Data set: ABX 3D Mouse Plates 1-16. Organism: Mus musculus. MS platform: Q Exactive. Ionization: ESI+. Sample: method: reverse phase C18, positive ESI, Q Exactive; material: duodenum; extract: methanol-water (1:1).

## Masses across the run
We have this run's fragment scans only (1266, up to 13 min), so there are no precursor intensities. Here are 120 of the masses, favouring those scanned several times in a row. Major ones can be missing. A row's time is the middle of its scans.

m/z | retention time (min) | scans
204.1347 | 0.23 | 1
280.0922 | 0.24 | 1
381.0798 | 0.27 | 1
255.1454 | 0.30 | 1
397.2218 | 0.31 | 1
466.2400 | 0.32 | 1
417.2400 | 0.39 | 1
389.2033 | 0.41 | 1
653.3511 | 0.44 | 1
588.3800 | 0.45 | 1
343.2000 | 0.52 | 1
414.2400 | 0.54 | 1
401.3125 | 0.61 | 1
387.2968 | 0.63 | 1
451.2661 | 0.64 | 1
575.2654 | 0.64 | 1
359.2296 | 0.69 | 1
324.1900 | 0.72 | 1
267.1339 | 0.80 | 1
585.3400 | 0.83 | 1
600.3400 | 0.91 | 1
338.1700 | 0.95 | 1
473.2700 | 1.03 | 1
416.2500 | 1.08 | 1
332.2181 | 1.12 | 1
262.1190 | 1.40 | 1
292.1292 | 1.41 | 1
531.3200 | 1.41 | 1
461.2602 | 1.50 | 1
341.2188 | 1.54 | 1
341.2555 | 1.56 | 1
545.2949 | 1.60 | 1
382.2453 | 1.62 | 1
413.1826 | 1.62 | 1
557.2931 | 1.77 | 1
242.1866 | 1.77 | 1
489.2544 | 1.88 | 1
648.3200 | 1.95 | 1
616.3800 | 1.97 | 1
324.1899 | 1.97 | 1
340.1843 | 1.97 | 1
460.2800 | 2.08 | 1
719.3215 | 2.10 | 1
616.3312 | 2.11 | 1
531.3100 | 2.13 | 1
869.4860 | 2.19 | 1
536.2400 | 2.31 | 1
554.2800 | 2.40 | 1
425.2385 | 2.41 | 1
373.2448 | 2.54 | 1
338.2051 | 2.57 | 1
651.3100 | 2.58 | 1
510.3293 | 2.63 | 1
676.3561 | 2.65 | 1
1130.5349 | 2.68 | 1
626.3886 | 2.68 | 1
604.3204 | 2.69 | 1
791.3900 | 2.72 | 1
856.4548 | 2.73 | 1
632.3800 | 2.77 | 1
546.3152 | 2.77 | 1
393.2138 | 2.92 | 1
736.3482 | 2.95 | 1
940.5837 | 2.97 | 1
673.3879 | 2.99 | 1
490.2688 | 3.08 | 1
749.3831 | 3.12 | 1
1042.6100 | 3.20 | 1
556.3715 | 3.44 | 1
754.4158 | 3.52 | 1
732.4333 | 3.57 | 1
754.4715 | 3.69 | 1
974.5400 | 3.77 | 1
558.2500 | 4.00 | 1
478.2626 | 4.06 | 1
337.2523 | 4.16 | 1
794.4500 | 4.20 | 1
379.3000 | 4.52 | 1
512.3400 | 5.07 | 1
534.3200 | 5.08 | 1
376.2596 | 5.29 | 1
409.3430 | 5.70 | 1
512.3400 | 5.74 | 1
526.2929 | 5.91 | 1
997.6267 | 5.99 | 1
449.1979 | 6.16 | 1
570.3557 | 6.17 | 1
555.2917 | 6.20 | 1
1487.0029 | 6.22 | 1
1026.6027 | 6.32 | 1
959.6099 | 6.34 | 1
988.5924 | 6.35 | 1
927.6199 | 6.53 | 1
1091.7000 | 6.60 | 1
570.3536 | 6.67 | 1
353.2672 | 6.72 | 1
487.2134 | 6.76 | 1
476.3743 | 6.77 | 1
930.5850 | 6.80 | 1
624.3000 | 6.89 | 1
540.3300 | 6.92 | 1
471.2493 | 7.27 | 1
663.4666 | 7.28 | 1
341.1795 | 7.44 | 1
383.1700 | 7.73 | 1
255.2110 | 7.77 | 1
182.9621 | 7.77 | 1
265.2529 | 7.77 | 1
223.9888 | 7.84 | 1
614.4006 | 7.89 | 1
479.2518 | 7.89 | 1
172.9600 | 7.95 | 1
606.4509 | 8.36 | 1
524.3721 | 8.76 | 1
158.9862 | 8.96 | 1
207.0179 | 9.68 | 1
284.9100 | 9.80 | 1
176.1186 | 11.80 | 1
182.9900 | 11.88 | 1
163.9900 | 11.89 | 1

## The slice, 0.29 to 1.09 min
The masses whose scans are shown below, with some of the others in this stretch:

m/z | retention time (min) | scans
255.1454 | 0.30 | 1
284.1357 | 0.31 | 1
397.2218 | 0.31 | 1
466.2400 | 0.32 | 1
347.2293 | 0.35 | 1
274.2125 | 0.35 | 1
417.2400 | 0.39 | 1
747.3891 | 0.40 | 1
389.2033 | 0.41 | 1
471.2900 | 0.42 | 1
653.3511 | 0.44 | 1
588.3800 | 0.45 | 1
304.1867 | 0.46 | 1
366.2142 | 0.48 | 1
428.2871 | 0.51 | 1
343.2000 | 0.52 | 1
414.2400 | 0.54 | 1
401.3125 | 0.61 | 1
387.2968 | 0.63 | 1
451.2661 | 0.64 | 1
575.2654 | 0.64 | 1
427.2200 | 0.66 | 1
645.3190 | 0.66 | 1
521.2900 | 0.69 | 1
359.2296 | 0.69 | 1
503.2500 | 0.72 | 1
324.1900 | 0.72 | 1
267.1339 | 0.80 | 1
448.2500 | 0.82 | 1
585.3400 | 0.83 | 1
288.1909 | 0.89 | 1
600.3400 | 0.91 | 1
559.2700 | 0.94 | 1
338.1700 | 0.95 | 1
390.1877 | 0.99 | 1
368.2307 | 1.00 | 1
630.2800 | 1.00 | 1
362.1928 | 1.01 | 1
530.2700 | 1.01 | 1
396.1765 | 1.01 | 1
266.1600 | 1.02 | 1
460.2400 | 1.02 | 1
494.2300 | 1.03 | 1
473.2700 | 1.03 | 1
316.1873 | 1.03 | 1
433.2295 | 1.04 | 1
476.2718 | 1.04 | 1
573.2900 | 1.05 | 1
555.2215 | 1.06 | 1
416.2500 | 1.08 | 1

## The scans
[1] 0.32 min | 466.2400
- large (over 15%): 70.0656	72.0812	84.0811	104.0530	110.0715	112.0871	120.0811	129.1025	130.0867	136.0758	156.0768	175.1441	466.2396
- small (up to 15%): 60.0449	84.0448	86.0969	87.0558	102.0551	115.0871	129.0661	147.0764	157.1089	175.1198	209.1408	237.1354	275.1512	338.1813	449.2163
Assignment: Low-mass fragments fit 157.1089 C6H13N4O+, 156.0768 C6H10N3O2+, 147.0764 C5H11N2O3+, 136.0758 C8H10NO+, 130.0867 C6H12NO2+, 129.0661 C5H9N2O2+, 120.0811 C8H10N+, 115.0871 C5H11N2O+, 112.0871 C5H10N3+, 110.0715 C5H8N3+, 102.0551 C4H8NO2+, 87.0558 C3H7N2O+, 86.0969 C5H12N+, 84.0811 C5H10N+, 84.0448 C4H6NO+, 72.0812 C4H10N+, 70.0656 C4H8N+, 60.0449 C2H6NO+. Possible markers: 136.0758 (tyrosine immonium), 120.0811 (phenylalanine immonium), 110.0715 (histidine immonium). Candidate ion formulas, none certain: C20H40N3O5S2+ 0.10. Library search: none.

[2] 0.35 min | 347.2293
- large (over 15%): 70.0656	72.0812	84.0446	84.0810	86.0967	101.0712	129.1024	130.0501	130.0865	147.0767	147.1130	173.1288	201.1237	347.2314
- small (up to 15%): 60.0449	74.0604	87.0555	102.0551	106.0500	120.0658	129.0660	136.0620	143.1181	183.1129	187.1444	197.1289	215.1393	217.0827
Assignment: C15H31N4O5+; most likely C15H30N4O5 as [M+H]+. No structure assigned. Likely class: Polypeptides.
Peak assignments: 347.2314 C15H31N4O5+ (precursor); 217.0827 C8H13N2O5+; 215.1393 C10H19N2O3+; 201.1237 C9H17N2O3+; 197.1289 C10H17N2O2+; 187.1444 C9H19N2O2+; 183.1129 C9H15N2O2+; 173.1288 C8H17N2O2+; 147.1130 C6H15N2O2+; 147.0767 C5H11N2O3+; 143.1181 C7H15N2O+; 130.0865 C6H12NO2+; 130.0501 C5H8NO3+; 129.0660 C5H9N2O2+; 120.0658 C4H10NO3+; 106.0500 C3H8NO3+; 102.0551 C4H8NO2+; 101.0712 C4H9N2O+; 87.0555 C3H7N2O+; 86.0967 C5H12N+; 84.0810 C5H10N+; 84.0446 C4H6NO+; 74.0604 C3H8NO+; 72.0812 C4H10N+; 70.0656 C4H8N+; 60.0449 C2H6NO+

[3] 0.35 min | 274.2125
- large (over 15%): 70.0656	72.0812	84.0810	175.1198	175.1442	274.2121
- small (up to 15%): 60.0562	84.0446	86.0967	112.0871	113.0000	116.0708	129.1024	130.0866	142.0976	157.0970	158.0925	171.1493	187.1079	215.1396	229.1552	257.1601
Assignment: Best formula C13H27N3O3 as [M+H]+; not identified further.
Peak assignments: 274.2121 C13H28N3O3+ (precursor); 229.1552 C11H21N2O3+ loss of C2H7N; 215.1396 C10H19N2O3+ loss of C3H9N; 187.1079 C8H15N2O3+ loss of C5H13N; 175.1442 C8H19N2O2+ loss of C5H9NO; 158.0925 C6H12N3O2+; 130.0866 C6H12NO2+; 116.0708 C5H10NO2+; 112.0871 C5H10N3+; 86.0967 C5H12N+; 84.0810 C5H10N+; 84.0446 C4H6NO+; 72.0812 C4H10N+; 70.0656 C4H8N+

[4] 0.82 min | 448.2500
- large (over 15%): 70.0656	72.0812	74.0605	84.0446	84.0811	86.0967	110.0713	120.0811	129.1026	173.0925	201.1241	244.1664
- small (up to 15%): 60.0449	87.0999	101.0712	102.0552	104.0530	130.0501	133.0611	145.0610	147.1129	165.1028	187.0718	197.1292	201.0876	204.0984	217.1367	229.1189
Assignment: Low-mass fragments fit 173.0925 C7H13N2O3+, 165.1028 C9H13N2O+, 147.1129 C6H15N2O2+, 145.0610 C5H9N2O3+, 130.0501 C5H8NO3+, 120.0811 C8H10N+, 110.0713 C5H8N3+, 102.0552 C4H8NO2+, 101.0712 C4H9N2O+, 86.0967 C5H12N+, 84.0811 C5H10N+, 84.0446 C4H6NO+, 74.0605 C3H8NO+, 72.0812 C4H10N+, 70.0656 C4H8N+, 60.0449 C2H6NO+. Possible markers: 120.0811 (phenylalanine immonium), 110.0713 (histidine immonium), 86.0967 (leucine or isoleucine immonium). Formula: undetermined. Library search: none.

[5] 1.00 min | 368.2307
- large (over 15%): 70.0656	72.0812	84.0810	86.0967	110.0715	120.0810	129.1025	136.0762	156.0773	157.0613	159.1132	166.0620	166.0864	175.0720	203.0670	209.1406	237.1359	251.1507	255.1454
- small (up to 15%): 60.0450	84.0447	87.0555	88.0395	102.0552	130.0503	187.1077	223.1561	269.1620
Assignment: C17H30N5O4+; most likely C17H29N5O4 as [M+H]+. No structure assigned.
Peak assignments: 269.1620 C12H21N4O3+ loss of C5H9NO; 255.1454 C11H19N4O3+; 251.1507 C12H19N4O2+; 237.1359 C11H17N4O2+; 223.1561 C11H19N4O+; 209.1406 C10H17N4O+; 187.1077 C8H15N2O3+; 175.0720 C6H11N2O4+; 166.0864 C9H12NO2+; 166.0620 C7H8N3O2+; 159.1132 C7H15N2O2+; 157.0613 C6H9N2O3+; 156.0773 C6H10N3O2+; 136.0762 C8H10NO+; 130.0503 C5H8NO3+; 120.0810 C8H10N+; 110.0715 C5H8N3+; 102.0552 C4H8NO2+; 88.0395 C3H6NO2+; 87.0555 C3H7N2O+; 86.0967 C5H12N+; 84.0810 C5H10N+; 84.0447 C4H6NO+; 72.0812 C4H10N+; 70.0656 C4H8N+; 60.0450 C2H6NO+

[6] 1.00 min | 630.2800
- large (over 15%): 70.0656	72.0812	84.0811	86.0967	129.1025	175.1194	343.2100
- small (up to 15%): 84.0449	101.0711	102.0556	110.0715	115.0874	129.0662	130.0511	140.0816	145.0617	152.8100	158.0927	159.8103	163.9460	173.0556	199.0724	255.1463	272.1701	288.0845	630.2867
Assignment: Low-mass fragments fit 173.0556 C6H9N2O4+, 158.0927 C6H12N3O2+, 140.0816 C6H10N3O+, 129.0662 C5H9N2O2+, 115.0874 C5H11N2O+, 110.0715 C5H8N3+, 102.0556 C4H8NO2+, 86.0967 C5H12N+, 84.0811 C5H10N+, 84.0449 C4H6NO+, 72.0812 C4H10N+, 70.0656 C4H8N+. Possible markers: 86.0967 (leucine or isoleucine immonium), 84.0811 (lysine or pipecolate immonium), 70.0656 (proline immonium). Formula: undetermined. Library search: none.

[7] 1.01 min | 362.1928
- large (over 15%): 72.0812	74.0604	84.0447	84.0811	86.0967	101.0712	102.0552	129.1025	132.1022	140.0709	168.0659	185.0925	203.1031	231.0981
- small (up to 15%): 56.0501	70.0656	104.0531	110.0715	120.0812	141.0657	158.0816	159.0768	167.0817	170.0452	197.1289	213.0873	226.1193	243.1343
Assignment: C15H28N3O7+; most likely C15H27N3O7 as [M+H]+. No structure assigned. Likely class: Polypeptides.
Peak assignments: 243.1343 C11H19N2O4+; 231.0981 C9H15N2O5+; 226.1193 C10H16N3O3+; 213.0873 C9H13N2O4+; 203.1031 C8H15N2O4+; 197.1289 C10H17N2O2+; 185.0925 C8H13N2O3+; 170.0452 C7H8NO4+; 168.0659 C8H10NO3+; 167.0817 C8H11N2O2+; 159.0768 C6H11N2O3+; 158.0816 C7H12NO3+; 141.0657 C6H9N2O2+; 140.0709 C7H10NO2+; 132.1022 C6H14NO2+; 120.0812 C8H10N+; 110.0715 C5H8N3+; 102.0552 C4H8NO2+; 101.0712 C4H9N2O+; 86.0967 C5H12N+; 84.0811 C5H10N+; 84.0447 C4H6NO+; 74.0604 C3H8NO+; 72.0812 C4H10N+; 70.0656 C4H8N+; 56.0501 C3H6N+
Possible structures for C15H27N3O7 [M+H]+ (probability): 25% Thr-Glu-Leu, CC(C)CC(NC(=O)C(CCC(=O)O)NC(=O)C(N)C(C)O)C(=O)O; 9% Thr-Glu-Ile, CCC(C)C(NC(=O)C(CCC(=O)O)NC(=O)C(N)C(C)O)C(=O)O; 66% something else

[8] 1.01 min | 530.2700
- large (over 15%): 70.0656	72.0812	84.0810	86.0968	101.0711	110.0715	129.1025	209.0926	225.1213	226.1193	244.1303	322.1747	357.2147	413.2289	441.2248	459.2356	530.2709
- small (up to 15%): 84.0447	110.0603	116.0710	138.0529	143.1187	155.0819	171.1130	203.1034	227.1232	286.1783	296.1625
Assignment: C23H37N7NaO6+; most likely C23H37N7O6 as [M+Na]+. No structure assigned.
Peak assignments: 530.2709 C23H37N7NaO6+ (precursor); 459.2356 C22H31N6O5+; 226.1193 C10H16N3O3+; 225.1213 C9H18N2NaO3+; 209.0926 C10H13N2O3+; 203.1034 C8H15N2O4+; 171.1130 C8H15N2O2+; 155.0819 C7H11N2O2+; 143.1187 C7H15N2O+; 116.0710 C5H10NO2+; 110.0715 C5H8N3+; 110.0603 C6H8NO+; 101.0711 C4H9N2O+; 86.0968 C5H12N+; 84.0810 C5H10N+; 84.0447 C4H6NO+; 72.0812 C4H10N+; 70.0656 C4H8N+
Possible structures for C23H37N7O6 [M+Na]+ (probability): 7% CC(C)CC(NC(=O)C(C)N)C(=O)N1CCCC1C(=O)NC(Cc1c[nH]cn1)C(=O)NC(C)C(=O)O; 4% CCC(C)C(N)C(=O)NC(C)C(=O)N1CCCC1C(=O)NC(Cc1cnc[nH]1)C(=O)NC(C)C(=O)O (in silico); 3% CCC(C)C(NC(=O)C1CCCN1C(=O)C(C)NC(=O)C(N)Cc1cnc[nH]1)C(=O)NC(C)C(=O)O (in silico); 86% something else

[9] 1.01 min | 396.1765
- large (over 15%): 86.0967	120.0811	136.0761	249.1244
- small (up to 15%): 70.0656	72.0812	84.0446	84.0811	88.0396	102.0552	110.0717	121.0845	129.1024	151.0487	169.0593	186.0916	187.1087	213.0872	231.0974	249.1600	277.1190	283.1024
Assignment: [M+H]+ of C18H25N3O7; a weak lead is Phe-Glu-Thr, CC(O)C(NC(=O)C(CCC(=O)O)NC(=O)C(N)Cc1ccccc1)C(=O)O or something close to it.
Peak assignments: 277.1190 C14H17N2O4+; 249.1600 C14H21N2O2+; 249.1244 C13H17N2O3+; 231.0974 C9H15N2O5+; 213.0872 C9H13N2O4+; 187.1087 C8H15N2O3+; 186.0916 C12H12NO+; 136.0761 C8H10NO+; 120.0811 C8H10N+; 110.0717 C5H8N3+; 102.0552 C4H8NO2+; 88.0396 C3H6NO2+; 86.0967 C5H12N+; 84.0811 C5H10N+; 84.0446 C4H6NO+; 72.0812 C4H10N+; 70.0656 C4H8N+
Possible structures for C18H25N3O7 [M+H]+ (probability): 40% Phe-Glu-Thr, CC(O)C(NC(=O)C(CCC(=O)O)NC(=O)C(N)Cc1ccccc1)C(=O)O; 20% Glu-Phe-Thr, CC(O)C(NC(=O)C(Cc1ccccc1)NC(=O)C(N)CCC(=O)O)C(=O)O; 40% something else

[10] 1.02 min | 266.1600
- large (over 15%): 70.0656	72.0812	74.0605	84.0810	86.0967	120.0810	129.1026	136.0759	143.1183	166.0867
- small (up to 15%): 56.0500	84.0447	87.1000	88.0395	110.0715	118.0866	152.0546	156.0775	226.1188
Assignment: Losses from the precursor: C6H12O6 to 86.0967. Low-mass fragments fit 118.0866 C5H12NO2+, 88.0395 C3H6NO2+, 86.0967 C5H12N+, 84.0810 C5H10N+, 74.0605 C3H8NO+, 72.0812 C4H10N+, 70.0656 C4H8N+, 56.0500 C3H6N+. Possible markers: 86.0967 (leucine or isoleucine immonium), 84.0810 (lysine or pipecolate immonium), 70.0656 (proline immonium). Candidate ion formulas, none certain: C11H24NO6+ 0.52. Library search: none.

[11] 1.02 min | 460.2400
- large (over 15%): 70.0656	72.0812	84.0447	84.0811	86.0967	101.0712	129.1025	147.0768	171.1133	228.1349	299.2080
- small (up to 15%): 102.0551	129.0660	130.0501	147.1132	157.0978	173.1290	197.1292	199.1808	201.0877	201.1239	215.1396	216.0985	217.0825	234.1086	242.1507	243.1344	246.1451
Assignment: C19H34N5O8+; most likely C19H33N5O8 as [M+H]+. No structure assigned.
Peak assignments: 299.2080 C14H27N4O3+; 246.1451 C10H20N3O4+; 243.1344 C11H19N2O4+; 242.1507 C11H20N3O3+; 234.1086 C8H16N3O5+; 228.1349 C10H18N3O3+; 217.0825 C8H13N2O5+; 216.0985 C8H14N3O4+; 215.1396 C10H19N2O3+; 201.1239 C9H17N2O3+; 201.0877 C8H13N2O4+; 199.1808 C11H23N2O+; 197.1292 C10H17N2O2+; 173.1290 C8H17N2O2+; 171.1133 C8H15N2O2+; 157.0978 C7H13N2O2+; 147.1132 C6H15N2O2+; 147.0768 C5H11N2O3+; 130.0501 C5H8NO3+; 129.0660 C5H9N2O2+; 102.0551 C4H8NO2+; 101.0712 C4H9N2O+; 86.0967 C5H12N+; 84.0811 C5H10N+; 84.0447 C4H6NO+; 72.0812 C4H10N+; 70.0656 C4H8N+

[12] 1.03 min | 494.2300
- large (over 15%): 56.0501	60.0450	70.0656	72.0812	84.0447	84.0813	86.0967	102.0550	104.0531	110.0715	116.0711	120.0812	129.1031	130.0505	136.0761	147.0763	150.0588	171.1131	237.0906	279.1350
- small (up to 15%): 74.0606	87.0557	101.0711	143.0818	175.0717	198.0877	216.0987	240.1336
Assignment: Low-mass fragments fit 171.1131 C8H15N2O2+, 147.0763 C5H11N2O3+, 143.0818 C6H11N2O2+, 136.0761 C8H10NO+, 130.0505 C5H8NO3+, 120.0812 C8H10N+, 116.0711 C5H10NO2+, 110.0715 C5H8N3+, 102.0550 C4H8NO2+, 101.0711 C4H9N2O+, 87.0557 C3H7N2O+, 86.0967 C5H12N+, 84.0813 C5H10N+, 84.0447 C4H6NO+, 74.0606 C3H8NO+, 72.0812 C4H10N+, 70.0656 C4H8N+, 60.0450 C2H6NO+, 56.0501 C3H6N+. Possible markers: 136.0761 (tyrosine immonium), 120.0812 (phenylalanine immonium), 110.0715 (histidine immonium). Formula: undetermined. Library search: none.

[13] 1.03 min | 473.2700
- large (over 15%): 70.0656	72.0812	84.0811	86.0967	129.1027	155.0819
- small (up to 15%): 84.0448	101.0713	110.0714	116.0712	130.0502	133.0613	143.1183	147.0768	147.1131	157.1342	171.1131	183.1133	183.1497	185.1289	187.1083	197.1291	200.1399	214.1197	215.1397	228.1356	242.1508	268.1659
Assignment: Low-mass fragments fit 171.1131 C8H15N2O2+, 157.1342 C8H17N2O+, 155.0819 C7H11N2O2+, 147.1131 C6H15N2O2+, 147.0768 C5H11N2O3+, 143.1183 C7H15N2O+, 130.0502 C5H8NO3+, 116.0712 C5H10NO2+, 110.0714 C5H8N3+, 101.0713 C4H9N2O+, 86.0967 C5H12N+, 84.0811 C5H10N+, 84.0448 C4H6NO+, 72.0812 C4H10N+, 70.0656 C4H8N+. Possible markers: 86.0967 (leucine or isoleucine immonium), 84.0811 (lysine or pipecolate immonium), 70.0656 (proline immonium). Formula: undetermined. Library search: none.

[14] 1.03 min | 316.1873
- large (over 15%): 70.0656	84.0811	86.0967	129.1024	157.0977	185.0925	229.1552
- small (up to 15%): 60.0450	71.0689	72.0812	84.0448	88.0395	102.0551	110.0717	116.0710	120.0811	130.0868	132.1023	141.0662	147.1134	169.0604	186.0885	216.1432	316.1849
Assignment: C14H26N3O5+; most likely C14H25N3O5 as [M+H]+. No structure assigned.
Peak assignments: 316.1849 C14H26N3O5+ (precursor); 229.1552 C11H21N2O3+ loss of C3H5NO2; 185.0925 C8H13N2O3+; 157.0977 C7H13N2O2+; 147.1134 C6H15N2O2+; 132.1023 C6H14NO2+; 130.0868 C6H12NO2+; 120.0811 C8H10N+; 110.0717 C5H8N3+; 102.0551 C4H8NO2+; 86.0967 C5H12N+; 84.0811 C5H10N+; 84.0448 C4H6NO+; 72.0812 C4H10N+; 70.0656 C4H8N+; 60.0450 C2H6NO+
Possible structures for C14H25N3O5 [M+H]+ (probability): 12% Ser-Pro-Leu, CC(C)CC(NC(=O)C1CCCN1C(=O)C(N)CO)C(=O)O; 6% Ser-Pro-Ile, CCC(C)C(NC(=O)C1CCCN1C(=O)C(N)CO)C(=O)O; 82% something else

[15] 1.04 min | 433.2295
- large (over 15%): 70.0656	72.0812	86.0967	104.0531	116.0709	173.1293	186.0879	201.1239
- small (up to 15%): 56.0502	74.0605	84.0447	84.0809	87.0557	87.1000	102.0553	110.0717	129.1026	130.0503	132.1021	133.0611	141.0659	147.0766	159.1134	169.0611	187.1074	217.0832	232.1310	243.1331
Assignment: C18H33N4O8+; most likely C18H32N4O8 as [M+H]+. No structure assigned.
Peak assignments: 217.0832 C8H13N2O5+; 201.1239 C9H17N2O3+; 187.1074 C8H15N2O3+; 186.0879 C7H12N3O3+; 173.1293 C8H17N2O2+; 169.0611 C7H9N2O3+; 159.1134 C7H15N2O2+; 147.0766 C5H11N2O3+; 141.0659 C6H9N2O2+; 133.0611 C4H9N2O3+; 132.1021 C6H14NO2+; 130.0503 C5H8NO3+; 116.0709 C5H10NO2+; 110.0717 C5H8N3+; 102.0553 C4H8NO2+; 87.0557 C3H7N2O+; 86.0967 C5H12N+; 84.0809 C5H10N+; 84.0447 C4H6NO+; 74.0605 C3H8NO+; 72.0812 C4H10N+; 70.0656 C4H8N+; 56.0502 C3H6N+

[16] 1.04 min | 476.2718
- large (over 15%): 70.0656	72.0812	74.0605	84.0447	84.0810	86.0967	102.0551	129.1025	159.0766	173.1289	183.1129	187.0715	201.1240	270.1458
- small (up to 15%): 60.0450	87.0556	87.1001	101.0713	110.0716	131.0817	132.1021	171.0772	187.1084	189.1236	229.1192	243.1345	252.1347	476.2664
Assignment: Ion formula probably C20H38N5O8+.
Peak assignments: 270.1458 C12H20N3O4+; 252.1347 C12H18N3O3+; 243.1345 C11H19N2O4+; 229.1192 C10H17N2O4+; 201.1240 C9H17N2O3+; 189.1236 C8H17N2O3+; 187.1084 C8H15N2O3+; 187.0715 C7H11N2O4+; 183.1129 C9H15N2O2+; 173.1289 C8H17N2O2+; 171.0772 C7H11N2O3+; 159.0766 C6H11N2O3+; 132.1021 C6H14NO2+; 131.0817 C5H11N2O2+; 110.0716 C5H8N3+; 102.0551 C4H8NO2+; 101.0713 C4H9N2O+; 87.0556 C3H7N2O+; 86.0967 C5H12N+; 84.0810 C5H10N+; 84.0447 C4H6NO+; 74.0605 C3H8NO+; 72.0812 C4H10N+; 70.0656 C4H8N+; 60.0450 C2H6NO+

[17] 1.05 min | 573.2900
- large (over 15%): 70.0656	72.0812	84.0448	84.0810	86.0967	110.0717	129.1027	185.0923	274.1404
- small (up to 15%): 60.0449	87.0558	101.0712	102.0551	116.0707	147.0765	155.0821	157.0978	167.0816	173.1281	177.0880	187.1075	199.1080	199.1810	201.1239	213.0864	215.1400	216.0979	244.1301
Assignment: Low-mass fragments fit 157.0978 C7H13N2O2+, 155.0821 C7H11N2O2+, 147.0765 C5H11N2O3+, 110.0717 C5H8N3+, 102.0551 C4H8NO2+, 101.0712 C4H9N2O+, 87.0558 C3H7N2O+, 86.0967 C5H12N+, 84.0810 C5H10N+, 84.0448 C4H6NO+, 72.0812 C4H10N+, 70.0656 C4H8N+, 60.0449 C2H6NO+. Possible markers: 110.0717 (histidine immonium), 86.0967 (leucine or isoleucine immonium), 84.0810 (lysine or pipecolate immonium). Formula: undetermined. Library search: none.

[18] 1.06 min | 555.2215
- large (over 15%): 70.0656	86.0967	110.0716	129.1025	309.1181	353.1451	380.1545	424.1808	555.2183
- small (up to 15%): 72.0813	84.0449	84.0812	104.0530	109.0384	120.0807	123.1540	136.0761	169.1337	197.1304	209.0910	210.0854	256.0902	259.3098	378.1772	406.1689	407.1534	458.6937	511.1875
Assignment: Low-mass fragments fit 169.1337 C9H17N2O+, 136.0761 C8H10NO+, 120.0807 C8H10N+, 110.0716 C5H8N3+, 86.0967 C5H12N+, 84.0812 C5H10N+, 84.0449 C4H6NO+, 72.0813 C4H10N+, 70.0656 C4H8N+. Possible markers: 110.0716 (histidine immonium), 86.0967 (leucine or isoleucine immonium), 84.0812 (lysine or pipecolate immonium). Formula: undetermined. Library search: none.

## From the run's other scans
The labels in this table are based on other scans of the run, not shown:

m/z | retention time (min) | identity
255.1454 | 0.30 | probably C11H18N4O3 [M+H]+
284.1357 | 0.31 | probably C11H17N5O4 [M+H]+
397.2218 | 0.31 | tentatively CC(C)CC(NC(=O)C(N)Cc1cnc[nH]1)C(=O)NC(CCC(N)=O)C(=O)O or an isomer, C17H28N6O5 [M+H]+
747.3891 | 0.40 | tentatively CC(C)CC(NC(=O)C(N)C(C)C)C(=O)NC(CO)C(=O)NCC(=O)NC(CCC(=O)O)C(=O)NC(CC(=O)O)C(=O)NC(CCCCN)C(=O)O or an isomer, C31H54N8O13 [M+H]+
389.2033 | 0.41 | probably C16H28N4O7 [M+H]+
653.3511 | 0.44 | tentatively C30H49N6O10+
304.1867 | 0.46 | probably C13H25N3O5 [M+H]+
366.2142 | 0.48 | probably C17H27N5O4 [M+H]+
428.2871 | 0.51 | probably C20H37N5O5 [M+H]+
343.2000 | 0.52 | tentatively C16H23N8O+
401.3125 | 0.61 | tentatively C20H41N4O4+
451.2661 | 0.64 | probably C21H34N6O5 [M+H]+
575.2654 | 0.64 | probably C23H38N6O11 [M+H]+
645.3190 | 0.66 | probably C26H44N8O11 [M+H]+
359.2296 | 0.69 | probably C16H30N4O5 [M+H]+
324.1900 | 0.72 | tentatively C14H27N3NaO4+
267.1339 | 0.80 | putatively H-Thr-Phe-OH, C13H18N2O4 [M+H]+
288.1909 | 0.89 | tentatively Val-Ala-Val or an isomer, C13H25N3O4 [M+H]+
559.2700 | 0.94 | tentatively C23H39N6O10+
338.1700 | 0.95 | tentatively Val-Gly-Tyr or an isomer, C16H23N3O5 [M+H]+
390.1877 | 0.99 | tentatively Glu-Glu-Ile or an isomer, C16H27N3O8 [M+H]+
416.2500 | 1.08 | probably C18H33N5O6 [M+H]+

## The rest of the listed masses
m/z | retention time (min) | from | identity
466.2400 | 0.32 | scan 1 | no label
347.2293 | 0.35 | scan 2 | probably C15H30N4O5 [M+H]+
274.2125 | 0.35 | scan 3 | probably C13H27N3O3 [M+H]+
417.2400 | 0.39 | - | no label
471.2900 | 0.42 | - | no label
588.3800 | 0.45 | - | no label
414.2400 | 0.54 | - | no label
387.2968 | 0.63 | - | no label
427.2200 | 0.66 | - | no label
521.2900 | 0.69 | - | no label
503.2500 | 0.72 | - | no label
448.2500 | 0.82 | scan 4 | no label
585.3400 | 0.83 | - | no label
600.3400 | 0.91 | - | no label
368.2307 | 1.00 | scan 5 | probably C17H29N5O4 [M+H]+
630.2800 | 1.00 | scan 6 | no label
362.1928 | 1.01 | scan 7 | probably C15H27N3O7 [M+H]+
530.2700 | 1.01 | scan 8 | probably C23H37N7O6 [M+Na]+
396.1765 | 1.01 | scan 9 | tentatively Phe-Glu-Thr or an isomer, C18H25N3O7 [M+H]+
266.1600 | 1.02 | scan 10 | no label
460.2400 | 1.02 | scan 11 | probably C19H33N5O8 [M+H]+
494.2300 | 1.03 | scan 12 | no label
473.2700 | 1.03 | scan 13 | no label
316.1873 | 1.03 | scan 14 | probably C14H25N3O5 [M+H]+
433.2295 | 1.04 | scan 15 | probably C18H32N4O8 [M+H]+
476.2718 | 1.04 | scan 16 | tentatively C20H38N5O8+
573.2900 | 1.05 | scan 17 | no label
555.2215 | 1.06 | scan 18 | no label